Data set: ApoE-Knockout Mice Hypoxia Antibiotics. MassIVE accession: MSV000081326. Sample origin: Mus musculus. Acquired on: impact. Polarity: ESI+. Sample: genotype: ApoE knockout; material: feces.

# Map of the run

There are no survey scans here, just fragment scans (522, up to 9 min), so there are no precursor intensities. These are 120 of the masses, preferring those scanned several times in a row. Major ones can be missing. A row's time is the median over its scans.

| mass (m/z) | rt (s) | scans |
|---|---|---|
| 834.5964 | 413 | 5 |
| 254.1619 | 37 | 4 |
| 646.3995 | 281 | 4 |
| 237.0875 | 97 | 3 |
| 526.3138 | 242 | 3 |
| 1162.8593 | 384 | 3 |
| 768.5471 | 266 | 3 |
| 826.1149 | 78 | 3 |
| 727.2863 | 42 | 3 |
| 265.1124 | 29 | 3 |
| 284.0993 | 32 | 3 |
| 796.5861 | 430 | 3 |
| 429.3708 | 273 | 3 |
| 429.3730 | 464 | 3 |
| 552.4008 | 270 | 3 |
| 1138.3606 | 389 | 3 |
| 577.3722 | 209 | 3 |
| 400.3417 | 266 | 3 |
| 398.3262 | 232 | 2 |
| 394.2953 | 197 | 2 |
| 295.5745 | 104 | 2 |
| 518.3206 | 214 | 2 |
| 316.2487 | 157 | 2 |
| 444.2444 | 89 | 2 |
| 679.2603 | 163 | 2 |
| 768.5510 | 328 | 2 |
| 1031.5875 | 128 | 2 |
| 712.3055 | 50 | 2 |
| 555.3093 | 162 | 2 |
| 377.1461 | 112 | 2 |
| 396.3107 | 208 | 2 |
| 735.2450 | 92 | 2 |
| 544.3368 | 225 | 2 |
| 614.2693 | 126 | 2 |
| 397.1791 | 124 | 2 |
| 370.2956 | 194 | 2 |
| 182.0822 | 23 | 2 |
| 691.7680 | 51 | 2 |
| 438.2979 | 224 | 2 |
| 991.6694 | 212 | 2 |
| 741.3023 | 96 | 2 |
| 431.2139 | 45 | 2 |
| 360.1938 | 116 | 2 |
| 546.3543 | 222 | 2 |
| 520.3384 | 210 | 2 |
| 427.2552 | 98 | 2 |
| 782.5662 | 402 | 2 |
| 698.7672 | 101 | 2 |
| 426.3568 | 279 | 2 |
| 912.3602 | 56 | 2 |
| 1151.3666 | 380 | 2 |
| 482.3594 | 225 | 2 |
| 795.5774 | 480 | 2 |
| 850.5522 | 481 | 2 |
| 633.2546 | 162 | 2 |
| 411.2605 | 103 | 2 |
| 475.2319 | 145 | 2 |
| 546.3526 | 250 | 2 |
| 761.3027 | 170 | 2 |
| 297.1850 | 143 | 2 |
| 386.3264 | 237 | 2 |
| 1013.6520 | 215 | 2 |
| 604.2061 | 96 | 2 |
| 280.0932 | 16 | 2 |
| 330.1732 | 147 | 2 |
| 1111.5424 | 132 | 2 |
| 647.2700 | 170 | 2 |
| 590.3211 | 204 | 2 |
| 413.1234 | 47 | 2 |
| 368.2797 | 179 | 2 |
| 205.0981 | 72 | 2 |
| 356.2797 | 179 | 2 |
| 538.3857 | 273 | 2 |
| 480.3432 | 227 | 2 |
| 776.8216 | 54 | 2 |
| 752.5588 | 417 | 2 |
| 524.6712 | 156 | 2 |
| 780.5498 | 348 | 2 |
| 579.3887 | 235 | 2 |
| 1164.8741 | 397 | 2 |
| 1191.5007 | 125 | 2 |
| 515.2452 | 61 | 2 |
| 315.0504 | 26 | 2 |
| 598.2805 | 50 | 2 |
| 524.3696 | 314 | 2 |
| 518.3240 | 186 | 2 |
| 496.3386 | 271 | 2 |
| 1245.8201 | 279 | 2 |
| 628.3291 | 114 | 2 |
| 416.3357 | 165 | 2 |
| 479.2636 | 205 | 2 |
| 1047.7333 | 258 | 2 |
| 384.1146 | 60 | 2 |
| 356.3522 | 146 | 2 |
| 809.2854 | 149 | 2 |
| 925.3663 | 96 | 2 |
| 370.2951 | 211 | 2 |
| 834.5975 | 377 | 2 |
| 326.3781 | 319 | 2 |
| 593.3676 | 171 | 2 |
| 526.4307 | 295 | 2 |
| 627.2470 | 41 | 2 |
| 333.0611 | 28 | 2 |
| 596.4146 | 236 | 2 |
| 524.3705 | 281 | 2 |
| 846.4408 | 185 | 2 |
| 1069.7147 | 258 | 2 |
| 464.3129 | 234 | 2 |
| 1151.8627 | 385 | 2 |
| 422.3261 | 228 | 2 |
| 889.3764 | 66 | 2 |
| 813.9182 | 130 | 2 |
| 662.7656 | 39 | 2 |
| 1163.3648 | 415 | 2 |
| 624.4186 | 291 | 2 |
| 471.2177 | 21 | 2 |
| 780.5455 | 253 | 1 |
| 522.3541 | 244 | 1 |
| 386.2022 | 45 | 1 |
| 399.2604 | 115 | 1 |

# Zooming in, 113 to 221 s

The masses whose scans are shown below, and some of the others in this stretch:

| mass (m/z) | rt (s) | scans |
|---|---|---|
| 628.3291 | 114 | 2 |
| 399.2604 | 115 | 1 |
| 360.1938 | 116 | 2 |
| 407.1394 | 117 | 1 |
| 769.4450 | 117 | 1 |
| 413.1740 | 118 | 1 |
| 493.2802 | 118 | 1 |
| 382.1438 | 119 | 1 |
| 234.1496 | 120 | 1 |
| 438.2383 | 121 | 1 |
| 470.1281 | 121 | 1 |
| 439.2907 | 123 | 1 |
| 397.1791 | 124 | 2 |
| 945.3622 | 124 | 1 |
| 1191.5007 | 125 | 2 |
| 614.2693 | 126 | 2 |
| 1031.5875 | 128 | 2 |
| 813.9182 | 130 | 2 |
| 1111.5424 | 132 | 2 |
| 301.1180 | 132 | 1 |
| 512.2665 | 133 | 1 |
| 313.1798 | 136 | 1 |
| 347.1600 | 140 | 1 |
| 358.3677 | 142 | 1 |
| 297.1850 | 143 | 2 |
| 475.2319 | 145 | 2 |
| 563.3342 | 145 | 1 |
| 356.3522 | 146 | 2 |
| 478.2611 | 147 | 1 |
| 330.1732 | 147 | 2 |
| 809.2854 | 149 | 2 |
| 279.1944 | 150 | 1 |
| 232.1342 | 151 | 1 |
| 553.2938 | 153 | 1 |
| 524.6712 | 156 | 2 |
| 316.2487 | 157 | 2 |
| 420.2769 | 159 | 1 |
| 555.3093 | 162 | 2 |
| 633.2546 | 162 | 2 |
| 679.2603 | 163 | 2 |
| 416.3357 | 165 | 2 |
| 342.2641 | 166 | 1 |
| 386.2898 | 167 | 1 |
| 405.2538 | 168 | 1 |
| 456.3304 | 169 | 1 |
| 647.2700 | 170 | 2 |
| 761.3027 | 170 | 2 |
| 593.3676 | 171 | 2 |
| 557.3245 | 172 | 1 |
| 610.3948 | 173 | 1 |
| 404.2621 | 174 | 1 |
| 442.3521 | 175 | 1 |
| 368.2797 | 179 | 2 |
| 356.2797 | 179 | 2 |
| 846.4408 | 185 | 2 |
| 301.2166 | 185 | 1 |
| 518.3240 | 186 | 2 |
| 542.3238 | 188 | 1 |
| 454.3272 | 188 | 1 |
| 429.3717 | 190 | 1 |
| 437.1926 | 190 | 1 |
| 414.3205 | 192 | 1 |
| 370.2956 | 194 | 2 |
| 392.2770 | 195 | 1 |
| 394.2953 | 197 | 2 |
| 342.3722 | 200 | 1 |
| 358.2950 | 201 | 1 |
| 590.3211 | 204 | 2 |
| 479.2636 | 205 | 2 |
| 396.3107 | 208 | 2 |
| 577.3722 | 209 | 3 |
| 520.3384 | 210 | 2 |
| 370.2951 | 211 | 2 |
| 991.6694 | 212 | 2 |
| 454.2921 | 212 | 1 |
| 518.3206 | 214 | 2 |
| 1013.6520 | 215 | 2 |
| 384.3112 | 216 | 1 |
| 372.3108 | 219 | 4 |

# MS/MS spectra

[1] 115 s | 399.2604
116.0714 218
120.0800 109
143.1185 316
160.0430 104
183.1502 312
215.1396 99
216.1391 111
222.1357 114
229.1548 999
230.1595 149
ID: C19H35N4O5+; most likely C19H34N4O5 as [M+H]+. No structure assigned. This scan alone may not settle the call. (p = 0.91).
Structure candidates for C19H34N4O5 [M+H]+, most likely first: 18% CCC(C)C(NC(=O)C1CCCN1C(=O)C(NC(=O)C(C)N)C(C)C)C(=O)O | 3% CCC(C)C(NC(=O)C1CCCN1C(=O)C(NC(=O)CN)C(C)CC)C(=O)O (in silico) | 3% CCC(C)C(NC(=O)C1CCCN1C(=O)C(CC(C)C)NC(=O)CN)C(=O)O (in silico) | 76% none of these
Assigned peaks: 229.1548 C11H21N2O3+ loss of C8H14N2O2 | 222.1357 C12H18N2O2+• | 216.1391 C14H18NO+ | 215.1396 C10H19N2O3+ loss of C9H16N2O2 | 183.1502 C10H19N2O+ | 143.1185 C7H15N2O+ | 116.0714 C5H10NO2+

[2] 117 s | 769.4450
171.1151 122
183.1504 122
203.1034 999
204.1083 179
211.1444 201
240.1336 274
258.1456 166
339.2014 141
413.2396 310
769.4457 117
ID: Best ion formula, uncertain: C35H61N8O11+. (p = 0.69).
Assigned peaks: 769.4457 C35H61N8O11+ precursor | 211.1444 C11H19N2O2+ | 183.1504 C10H19N2O+

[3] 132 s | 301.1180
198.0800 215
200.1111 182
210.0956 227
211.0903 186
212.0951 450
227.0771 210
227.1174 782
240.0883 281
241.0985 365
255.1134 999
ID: C16H17N2O4+; most likely C16H16N2O4 as [M+H]+. No structure assigned. (p = 0.77).
Assigned peaks: 255.1134 C15H15N2O2+ loss of CH2O2 | 241.0985 C14H13N2O2+ loss of C2H4O2 | 227.1174 C14H15N2O+ loss of C2H2O3 | 212.0951 C13H12N2O+• | 198.0800 C12H10N2O+•

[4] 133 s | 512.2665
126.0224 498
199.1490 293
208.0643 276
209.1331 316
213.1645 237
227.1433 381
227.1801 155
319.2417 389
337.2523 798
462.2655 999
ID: Best ion formula, uncertain: C26H42NO7S+. (p = 0.59).
Assigned peaks: 337.2523 C24H33O+ | 319.2417 C24H31+ | 227.1801 C17H23+ | 227.1433 C16H19O+ | 213.1645 C16H21+ | 209.1331 C16H17+ | 208.0643 C7H14NO4S+ | 199.1490 C15H19+ | 126.0224 C2H8NO3S+

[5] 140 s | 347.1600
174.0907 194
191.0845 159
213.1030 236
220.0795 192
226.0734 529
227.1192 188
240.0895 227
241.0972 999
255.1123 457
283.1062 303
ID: C18H23N2O5+; most likely C18H22N2O5 as [M+H]+. No structure assigned. (p = 0.89).
Assigned peaks: 255.1123 C15H15N2O2+ loss of C3H8O3 | 241.0972 C14H13N2O2+ loss of C4H10O3 | 240.0895 C14H12N2O2+• | 227.1192 C14H15N2O+ loss of C4H8O4 | 226.0734 C13H10N2O2+• | 213.1030 C13H13N2O+ loss of C5H10O4

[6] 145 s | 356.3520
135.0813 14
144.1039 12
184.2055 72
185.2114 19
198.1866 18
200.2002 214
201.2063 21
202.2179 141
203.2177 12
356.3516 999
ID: Ion formula C22H46NO2+; adduct and structure open. (p = 0.98).
Assigned peaks: 356.3516 C22H46NO2+ precursor | 202.2179 C12H28NO+ loss of C10H18O | 200.2002 C12H26NO+ loss of C10H20O | 198.1866 C12H24NO+ loss of C10H22O | 184.2055 C12H26N+ loss of C10H20O2

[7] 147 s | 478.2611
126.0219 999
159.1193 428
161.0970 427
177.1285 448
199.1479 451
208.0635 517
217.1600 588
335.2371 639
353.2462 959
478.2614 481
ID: C26H40NO5S+; most likely C26H39NO5S as [M+H]+. No structure assigned. (p = 0.90). Likely class: Steroids and steroid derivatives.
Structure candidates, most likely first: 17% CC(CCC(=O)NCCS(=O)(=O)O)C1CCC2C3C=CC4=CC(=O)CCC4(C)C3CCC12C as [M+H]+ (in silico) | 6% CC(CCC(=O)NCCS(=O)(=O)O)C1CCC2C3C(O)CC4=CC(=O)CCC4(C)C3CCC12C as [M+H-H2O]+ | 77% none of these
Assigned peaks: 478.2614 C26H40NO5S+ precursor | 353.2462 C24H33O2+ loss of C2H7NO3S | 335.2371 C24H31O+ | 217.1600 C15H21O+ | 208.0635 C7H14NO4S+ | 199.1479 C15H19+ | 177.1285 C12H17O+ | 161.0970 C11H13O+ | 126.0219 C2H8NO3S+

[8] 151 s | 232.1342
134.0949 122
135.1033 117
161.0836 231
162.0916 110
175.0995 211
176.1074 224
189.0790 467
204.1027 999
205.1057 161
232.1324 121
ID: C14H18NO2+; most likely C14H17NO2 as [M+H]+. No structure assigned. (p = 0.70).
Structure candidates for C14H17NO2 [M+H]+, most likely first: 17% 6-ethoxy-2,2,4-trimethylquinolin-8-one, CCOC1=CC(=O)C2=NC(C)(C)C=C(C)C2=C1 | 83% none of these
Assigned peaks: 232.1324 C14H18NO2+ precursor | 204.1027 C12H14NO2+ loss of C2H4 | 189.0790 C11H11NO2+• | 176.1074 C11H14NO+ loss of C3H4O | 175.0995 C11H13NO+• | 162.0916 C10H12NO+ loss of C4H6O | 161.0836 C10H11NO+•

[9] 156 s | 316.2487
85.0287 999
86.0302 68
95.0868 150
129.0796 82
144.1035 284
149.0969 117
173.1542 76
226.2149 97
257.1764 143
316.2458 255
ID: Fragments are those of a acylcarnitine. Mass fits CAR 10:0, C17H33NO4, as [M+H]+.
Assigned peaks: 316.2458 C17H34NO4+ precursor | 257.1764 C14H25O4+ loss of C3H9N | 173.1542 C10H21O2+ loss of C7H13NO2 | 149.0969 C10H13O+ | 85.0287 C4H5O2+

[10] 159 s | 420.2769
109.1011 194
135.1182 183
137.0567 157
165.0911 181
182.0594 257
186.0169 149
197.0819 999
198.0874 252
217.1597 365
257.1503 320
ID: Small ions: 135.1182 C10H15+, 109.1011 C8H13+.

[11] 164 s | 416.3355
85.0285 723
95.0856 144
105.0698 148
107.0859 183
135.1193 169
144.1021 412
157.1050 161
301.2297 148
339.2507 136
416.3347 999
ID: Level 3: CAR 16:0;O | C23H45NO5 | [M+H]+.
Assigned peaks: 416.3347 C23H46NO5+ precursor | 144.1021 C7H14NO2+ | 107.0859 C8H11+ | 105.0698 C8H9+ | 95.0856 C7H11+ | 85.0285 C4H5O2+

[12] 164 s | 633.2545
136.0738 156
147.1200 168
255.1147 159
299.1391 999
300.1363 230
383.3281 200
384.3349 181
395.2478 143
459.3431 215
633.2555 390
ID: Best ion formula, uncertain: C33H37N4O9+. The call may need more than this one scan. (p = 0.65).
Assigned peaks: 633.2555 C33H37N4O9+ precursor | 395.2478 C28H31N2+ | 299.1391 C17H19N2O3+ | 255.1147 C15H15N2O2+

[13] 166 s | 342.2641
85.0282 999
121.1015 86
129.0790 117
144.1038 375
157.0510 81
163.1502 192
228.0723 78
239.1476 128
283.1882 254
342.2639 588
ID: Ion formula C19H36NO4+; adduct and structure open. This scan alone may not settle the call. (p = 0.92).
Assigned peaks: 342.2639 C19H36NO4+ precursor | 121.1015 C9H13+ | 85.0282 C4H5O2+

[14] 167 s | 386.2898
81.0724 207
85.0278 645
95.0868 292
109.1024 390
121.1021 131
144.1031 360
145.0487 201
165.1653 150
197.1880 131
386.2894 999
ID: Fragments are those of a acylcarnitine. Mass fits CAR 14:1;O, C21H39NO5, as [M+H]+.
Assigned peaks: 386.2894 C21H40NO5+ precursor | 165.1653 C12H21+ | 144.1031 C7H14NO2+ | 121.1021 C9H13+ | 109.1024 C8H13+ | 95.0868 C7H11+ | 85.0278 C4H5O2+

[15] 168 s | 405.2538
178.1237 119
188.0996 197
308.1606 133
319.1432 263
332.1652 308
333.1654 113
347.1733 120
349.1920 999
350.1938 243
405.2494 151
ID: Precursor loses C4H8 to 349.1920. Formula candidates: C26H33N2O2+, score 0.28.

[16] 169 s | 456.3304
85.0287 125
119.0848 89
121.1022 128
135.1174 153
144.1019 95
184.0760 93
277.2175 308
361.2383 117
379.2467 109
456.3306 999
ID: acylcarnitine; CAR 18:2;O2; C25H45NO6; [M+H]+.
Assigned peaks: 456.3306 C25H46NO6+ precursor | 379.2467 C22H35O5+ | 361.2383 C22H33O4+ | 277.2175 C18H29O2+ loss of C7H17NO4 | 184.0760 C12H10NO+ | 144.1019 C7H14NO2+ | 135.1174 C10H15+ | 121.1022 C9H13+ | 85.0287 C4H5O2+

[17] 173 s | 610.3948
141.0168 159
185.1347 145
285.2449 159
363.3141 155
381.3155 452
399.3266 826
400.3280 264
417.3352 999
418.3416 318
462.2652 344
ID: Best ion formula, uncertain: C33H56NO9+. (p = 0.80). Likely class: Steroids and steroid derivatives.
Assigned peaks: 462.2652 C26H38O7+• | 417.3352 C27H45O3+ loss of C6H11NO6 | 399.3266 C27H43O2+ | 381.3155 C27H41O+ | 363.3141 C23H41NO2+• | 285.2449 C17H33O3+

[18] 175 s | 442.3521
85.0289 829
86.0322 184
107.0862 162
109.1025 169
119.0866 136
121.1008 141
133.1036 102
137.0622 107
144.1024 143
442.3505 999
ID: [M+H]+ of CAR 18:1;O, C25H47NO5 (rule-based lipid annotation).
Assigned peaks: 442.3505 C25H48NO5+ precursor | 144.1024 C7H14NO2+ | 121.1008 C9H13+ | 119.0866 C9H11+ | 109.1025 C8H13+ | 107.0862 C8H11+ | 85.0289 C4H5O2+

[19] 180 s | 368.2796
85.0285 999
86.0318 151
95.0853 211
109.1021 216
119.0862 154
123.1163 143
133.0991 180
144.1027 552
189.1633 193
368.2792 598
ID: CAR 14:2, C21H37NO4, [M+H]+; acylcarnitine by its class-specific fragments.
Assigned peaks: 368.2792 C21H38NO4+ precursor | 189.1633 C14H21+ loss of C7H17NO4 | 144.1027 C7H14NO2+ | 123.1163 C9H15+ | 119.0862 C9H11+ | 109.1021 C8H13+ | 95.0853 C7H11+ | 85.0285 C4H5O2+

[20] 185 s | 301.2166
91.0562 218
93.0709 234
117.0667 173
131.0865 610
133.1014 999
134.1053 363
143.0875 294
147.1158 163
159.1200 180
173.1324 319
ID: Ion formula C20H29O2+; adduct and structure open. (p = 0.98).
Assigned peaks: 173.1324 C13H17+ loss of C7H12O2 | 133.1014 C10H13+ loss of C10H16O2 | 131.0865 C10H11+ loss of C10H18O2 | 93.0709 C7H9+

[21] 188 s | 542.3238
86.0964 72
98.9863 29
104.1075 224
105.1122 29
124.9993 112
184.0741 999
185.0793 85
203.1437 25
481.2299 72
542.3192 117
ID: LPC 20:5, C28H48NO7P, [M+H]+; lysophosphatidylcholine by its class-specific fragments.
Assigned peaks: 542.3192 C28H49NO7P+ precursor | 184.0741 C5H15NO4P+ | 124.9993 C2H6O4P+ | 104.1075 C5H14NO+ | 86.0964 C5H12N+

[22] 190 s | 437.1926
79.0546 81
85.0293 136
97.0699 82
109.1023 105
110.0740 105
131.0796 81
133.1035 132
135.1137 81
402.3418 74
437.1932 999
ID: Best ion formula, uncertain: C24H30NaO6+.

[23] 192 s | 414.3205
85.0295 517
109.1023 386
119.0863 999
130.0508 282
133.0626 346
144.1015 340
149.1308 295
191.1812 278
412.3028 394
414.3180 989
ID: acylcarnitine; CAR 16:1;O; C23H43NO5; [M+H]+.
Assigned peaks: 414.3180 C23H44NO5+ precursor | 191.1812 C14H23+ | 144.1015 C7H14NO2+ | 130.0508 C5H8NO3+ | 119.0863 C9H11+ | 109.1023 C8H13+ | 85.0295 C4H5O2+

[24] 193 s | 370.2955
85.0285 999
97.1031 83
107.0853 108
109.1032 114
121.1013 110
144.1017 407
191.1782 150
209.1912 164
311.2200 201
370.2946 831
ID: Level 3: CAR 14:1 | C21H39NO4 | [M+H]+.
Assigned peaks: 370.2946 C21H40NO4+ precursor | 209.1912 C14H25O+ loss of C7H15NO3 | 144.1017 C7H14NO2+ | 121.1013 C9H13+ | 107.0853 C8H11+ | 85.0285 C4H5O2+

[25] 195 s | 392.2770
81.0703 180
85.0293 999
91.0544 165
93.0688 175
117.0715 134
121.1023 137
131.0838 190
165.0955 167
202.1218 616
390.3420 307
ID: Elutes with scan 24, and together they fit one molecule, C21H39NO4, as [M+H]+ there and [M+Na]+ here. From this scan alone: Best ion formula, uncertain: C23H38NO4+. This scan alone may not settle the call.

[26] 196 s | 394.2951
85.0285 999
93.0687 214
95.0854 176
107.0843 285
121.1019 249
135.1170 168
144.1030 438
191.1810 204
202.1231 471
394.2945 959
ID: Ion formula C23H40NO4+; adduct and structure open. (p = 1.00). Likely class: Fatty Acyls.
Assigned peaks: 394.2945 C23H40NO4+ precursor | 202.1231 C13H16NO+ | 191.1810 C14H23+ | 144.1030 C7H14NO2+ | 135.1170 C10H15+ | 121.1019 C9H13+ | 95.0854 C7H11+ | 85.0285 C4H5O2+

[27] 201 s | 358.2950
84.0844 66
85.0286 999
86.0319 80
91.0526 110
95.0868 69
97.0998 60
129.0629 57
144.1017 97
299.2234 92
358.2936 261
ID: [M+H]+ of CAR 13:0, C20H39NO4 (rule-based lipid annotation). Branching and the place of the chain on the backbone are not determined.
Assigned peaks: 358.2936 C20H40NO4+ precursor | 299.2234 C17H31O4+ loss of C3H9N | 144.1017 C7H14NO2+ | 95.0868 C7H11+ | 85.0286 C4H5O2+

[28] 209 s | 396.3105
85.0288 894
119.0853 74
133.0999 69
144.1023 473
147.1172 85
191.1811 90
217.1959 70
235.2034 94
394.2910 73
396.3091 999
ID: CAR 16:2, C23H41NO4, [M+H]+; acylcarnitine by its class-specific fragments.
Assigned peaks: 396.3091 C23H42NO4+ precursor | 217.1959 C16H25+ loss of C7H17NO4 | 191.1811 C14H23+ | 147.1172 C11H15+ | 144.1023 C7H14NO2+ | 119.0853 C9H11+ | 85.0288 C4H5O2+

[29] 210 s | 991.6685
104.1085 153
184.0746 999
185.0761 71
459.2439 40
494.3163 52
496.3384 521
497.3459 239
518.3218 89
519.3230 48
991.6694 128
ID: Ion formula C48H101N2O14P2+; adduct and structure open. (p = 0.98). Likely class: Glycerophospholipids.
Assigned peaks: 991.6694 C48H101N2O14P2+ precursor | 494.3163 C24H50NO5P2+ | 184.0746 C5H15NO4P+

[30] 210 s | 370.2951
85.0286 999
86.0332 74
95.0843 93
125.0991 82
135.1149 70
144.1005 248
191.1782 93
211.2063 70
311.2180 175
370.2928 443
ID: Ion formula C21H40NO4+; adduct and structure open. This scan alone may not settle the call. (p = 0.97).
Assigned peaks: 370.2928 C21H40NO4+ precursor | 211.2063 C14H27O+ loss of C7H13NO3 | 85.0286 C4H5O2+

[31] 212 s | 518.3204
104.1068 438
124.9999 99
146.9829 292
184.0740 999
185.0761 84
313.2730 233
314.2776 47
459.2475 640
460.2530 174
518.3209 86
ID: Ion formula C24H50NNaO7P+; adduct and structure open. (p = 1.00). Likely class: Glycerophospholipids.
Assigned peaks: 518.3209 C24H50NNaO7P+ precursor | 459.2475 C21H41NaO7P+ loss of C3H9N | 313.2730 C19H37O3+ | 146.9829 C2H5NaO4P+ | 104.1068 C5H14NO+

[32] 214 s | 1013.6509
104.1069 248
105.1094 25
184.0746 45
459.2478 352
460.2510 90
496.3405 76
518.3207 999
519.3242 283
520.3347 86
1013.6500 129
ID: Ion formula C48H100N2NaO14P2+; adduct and structure open. (p = 0.99). Likely class: Glycerophospholipids.
Assigned peaks: 104.1069 C5H14NO+

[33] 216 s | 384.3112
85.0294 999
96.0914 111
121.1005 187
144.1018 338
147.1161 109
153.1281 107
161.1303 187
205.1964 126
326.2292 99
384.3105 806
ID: Fragments are those of a acylcarnitine. Mass fits CAR 15:1, C22H41NO4, as [M+H]+.
Assigned peaks: 384.3105 C22H42NO4+ precursor | 205.1964 C15H25+ loss of C7H17NO4 | 153.1281 C10H17O+ | 144.1018 C7H14NO2+ | 121.1005 C9H13+ | 85.0294 C4H5O2+

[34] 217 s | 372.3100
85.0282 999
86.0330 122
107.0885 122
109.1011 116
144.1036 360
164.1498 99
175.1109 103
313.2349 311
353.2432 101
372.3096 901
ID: Ion formula C21H42NO4+; adduct and structure open.

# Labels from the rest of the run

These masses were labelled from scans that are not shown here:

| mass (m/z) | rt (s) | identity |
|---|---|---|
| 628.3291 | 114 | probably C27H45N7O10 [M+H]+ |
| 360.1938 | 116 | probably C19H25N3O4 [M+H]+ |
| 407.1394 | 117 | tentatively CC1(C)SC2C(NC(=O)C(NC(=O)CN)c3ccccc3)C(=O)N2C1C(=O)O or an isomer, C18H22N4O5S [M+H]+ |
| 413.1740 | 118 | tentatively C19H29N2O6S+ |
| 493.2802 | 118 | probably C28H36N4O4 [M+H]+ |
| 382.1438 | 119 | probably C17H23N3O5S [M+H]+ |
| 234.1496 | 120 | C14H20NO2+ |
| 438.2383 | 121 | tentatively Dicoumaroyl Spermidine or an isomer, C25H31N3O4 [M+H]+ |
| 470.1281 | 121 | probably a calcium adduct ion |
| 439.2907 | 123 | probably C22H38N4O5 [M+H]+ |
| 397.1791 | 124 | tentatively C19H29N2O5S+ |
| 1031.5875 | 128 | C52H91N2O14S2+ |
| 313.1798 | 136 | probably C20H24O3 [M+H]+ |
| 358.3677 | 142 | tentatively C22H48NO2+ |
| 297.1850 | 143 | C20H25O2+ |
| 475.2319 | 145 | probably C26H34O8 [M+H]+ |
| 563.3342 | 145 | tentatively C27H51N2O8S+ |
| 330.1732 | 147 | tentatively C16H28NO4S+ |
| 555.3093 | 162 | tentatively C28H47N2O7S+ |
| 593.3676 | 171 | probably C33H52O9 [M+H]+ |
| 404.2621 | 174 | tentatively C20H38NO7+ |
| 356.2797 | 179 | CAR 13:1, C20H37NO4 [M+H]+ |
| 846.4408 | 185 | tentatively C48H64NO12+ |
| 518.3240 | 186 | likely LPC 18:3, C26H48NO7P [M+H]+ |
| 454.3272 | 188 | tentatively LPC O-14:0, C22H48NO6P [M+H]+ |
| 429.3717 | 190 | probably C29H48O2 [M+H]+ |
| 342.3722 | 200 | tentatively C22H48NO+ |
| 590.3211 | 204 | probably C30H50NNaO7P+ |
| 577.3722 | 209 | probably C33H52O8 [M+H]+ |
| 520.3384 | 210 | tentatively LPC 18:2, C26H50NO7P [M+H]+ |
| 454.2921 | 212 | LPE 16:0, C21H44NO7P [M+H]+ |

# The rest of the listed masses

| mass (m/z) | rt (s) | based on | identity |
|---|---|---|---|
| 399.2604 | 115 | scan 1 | probably C19H34N4O5 [M+H]+ |
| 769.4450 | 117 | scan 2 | tentatively C35H61N8O11+ |
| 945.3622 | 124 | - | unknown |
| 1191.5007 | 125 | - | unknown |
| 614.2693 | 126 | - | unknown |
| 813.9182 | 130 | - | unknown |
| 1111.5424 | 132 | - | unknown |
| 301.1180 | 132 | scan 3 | probably C16H16N2O4 [M+H]+ |
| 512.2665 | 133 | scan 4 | tentatively C26H42NO7S+ |
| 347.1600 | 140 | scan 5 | probably C18H22N2O5 [M+H]+ |
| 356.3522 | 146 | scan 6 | C22H46NO2+ |
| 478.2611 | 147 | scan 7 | probably C26H39NO5S [M+H]+ |
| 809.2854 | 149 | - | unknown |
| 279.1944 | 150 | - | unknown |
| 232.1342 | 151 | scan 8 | probably C14H17NO2 [M+H]+ |
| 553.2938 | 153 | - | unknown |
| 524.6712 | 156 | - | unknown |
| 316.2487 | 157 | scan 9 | CAR 10:0, C17H33NO4 [M+H]+ |
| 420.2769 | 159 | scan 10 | unknown |
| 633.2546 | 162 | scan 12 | tentatively C33H37N4O9+ |
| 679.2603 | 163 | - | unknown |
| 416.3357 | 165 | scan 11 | CAR 16:0;O, C23H45NO5 [M+H]+ |
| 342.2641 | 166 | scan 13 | probably C19H36NO4+ |
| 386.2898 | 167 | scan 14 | CAR 14:1;O, C21H39NO5 [M+H]+ |
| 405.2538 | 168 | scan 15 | unknown |
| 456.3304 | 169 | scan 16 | CAR 18:2;O2, C25H45NO6 [M+H]+ |
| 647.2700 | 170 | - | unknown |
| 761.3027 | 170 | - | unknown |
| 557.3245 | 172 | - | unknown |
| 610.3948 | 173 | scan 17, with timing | probably [M+NH4]+ of the molecule that gives 593.3676 (C33H52O9) |
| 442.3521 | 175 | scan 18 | CAR 18:1;O, C25H47NO5 [M+H]+ |
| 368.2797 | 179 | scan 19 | CAR 14:2, C21H37NO4 [M+H]+ |
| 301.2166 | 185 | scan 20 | C20H29O2+ |
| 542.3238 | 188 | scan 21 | LPC 20:5, C28H48NO7P [M+H]+ |
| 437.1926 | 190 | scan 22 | tentatively C24H30NaO6+ |
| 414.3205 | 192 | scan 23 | CAR 16:1;O, C23H43NO5 [M+H]+ |
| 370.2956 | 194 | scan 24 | CAR 14:1, C21H39NO4 [M+H]+ |
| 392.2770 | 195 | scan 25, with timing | tentatively C23H38NO4+, though it may just be [M+Na]+ of the molecule that gives 370.2956 (CAR 14:1) |
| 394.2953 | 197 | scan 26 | C23H40NO4+ |
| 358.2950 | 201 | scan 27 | CAR 13:0, C20H39NO4 [M+H]+ |
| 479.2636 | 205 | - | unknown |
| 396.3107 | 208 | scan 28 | CAR 16:2, C23H41NO4 [M+H]+ |
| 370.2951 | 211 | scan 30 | probably C21H40NO4+ |
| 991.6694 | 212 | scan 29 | C48H101N2O14P2+ |
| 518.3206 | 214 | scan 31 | C24H50NNaO7P+ |
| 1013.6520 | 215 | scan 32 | C48H100N2NaO14P2+ |
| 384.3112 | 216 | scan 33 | CAR 15:1, C22H41NO4 [M+H]+ |
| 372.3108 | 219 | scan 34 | probably C21H42NO4+ |

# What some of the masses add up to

- At 171 s, 2 masses probably come from one molecule, C33H52O9: 593.3676 [M+H]+ and 610.3948 [M+NH4]+.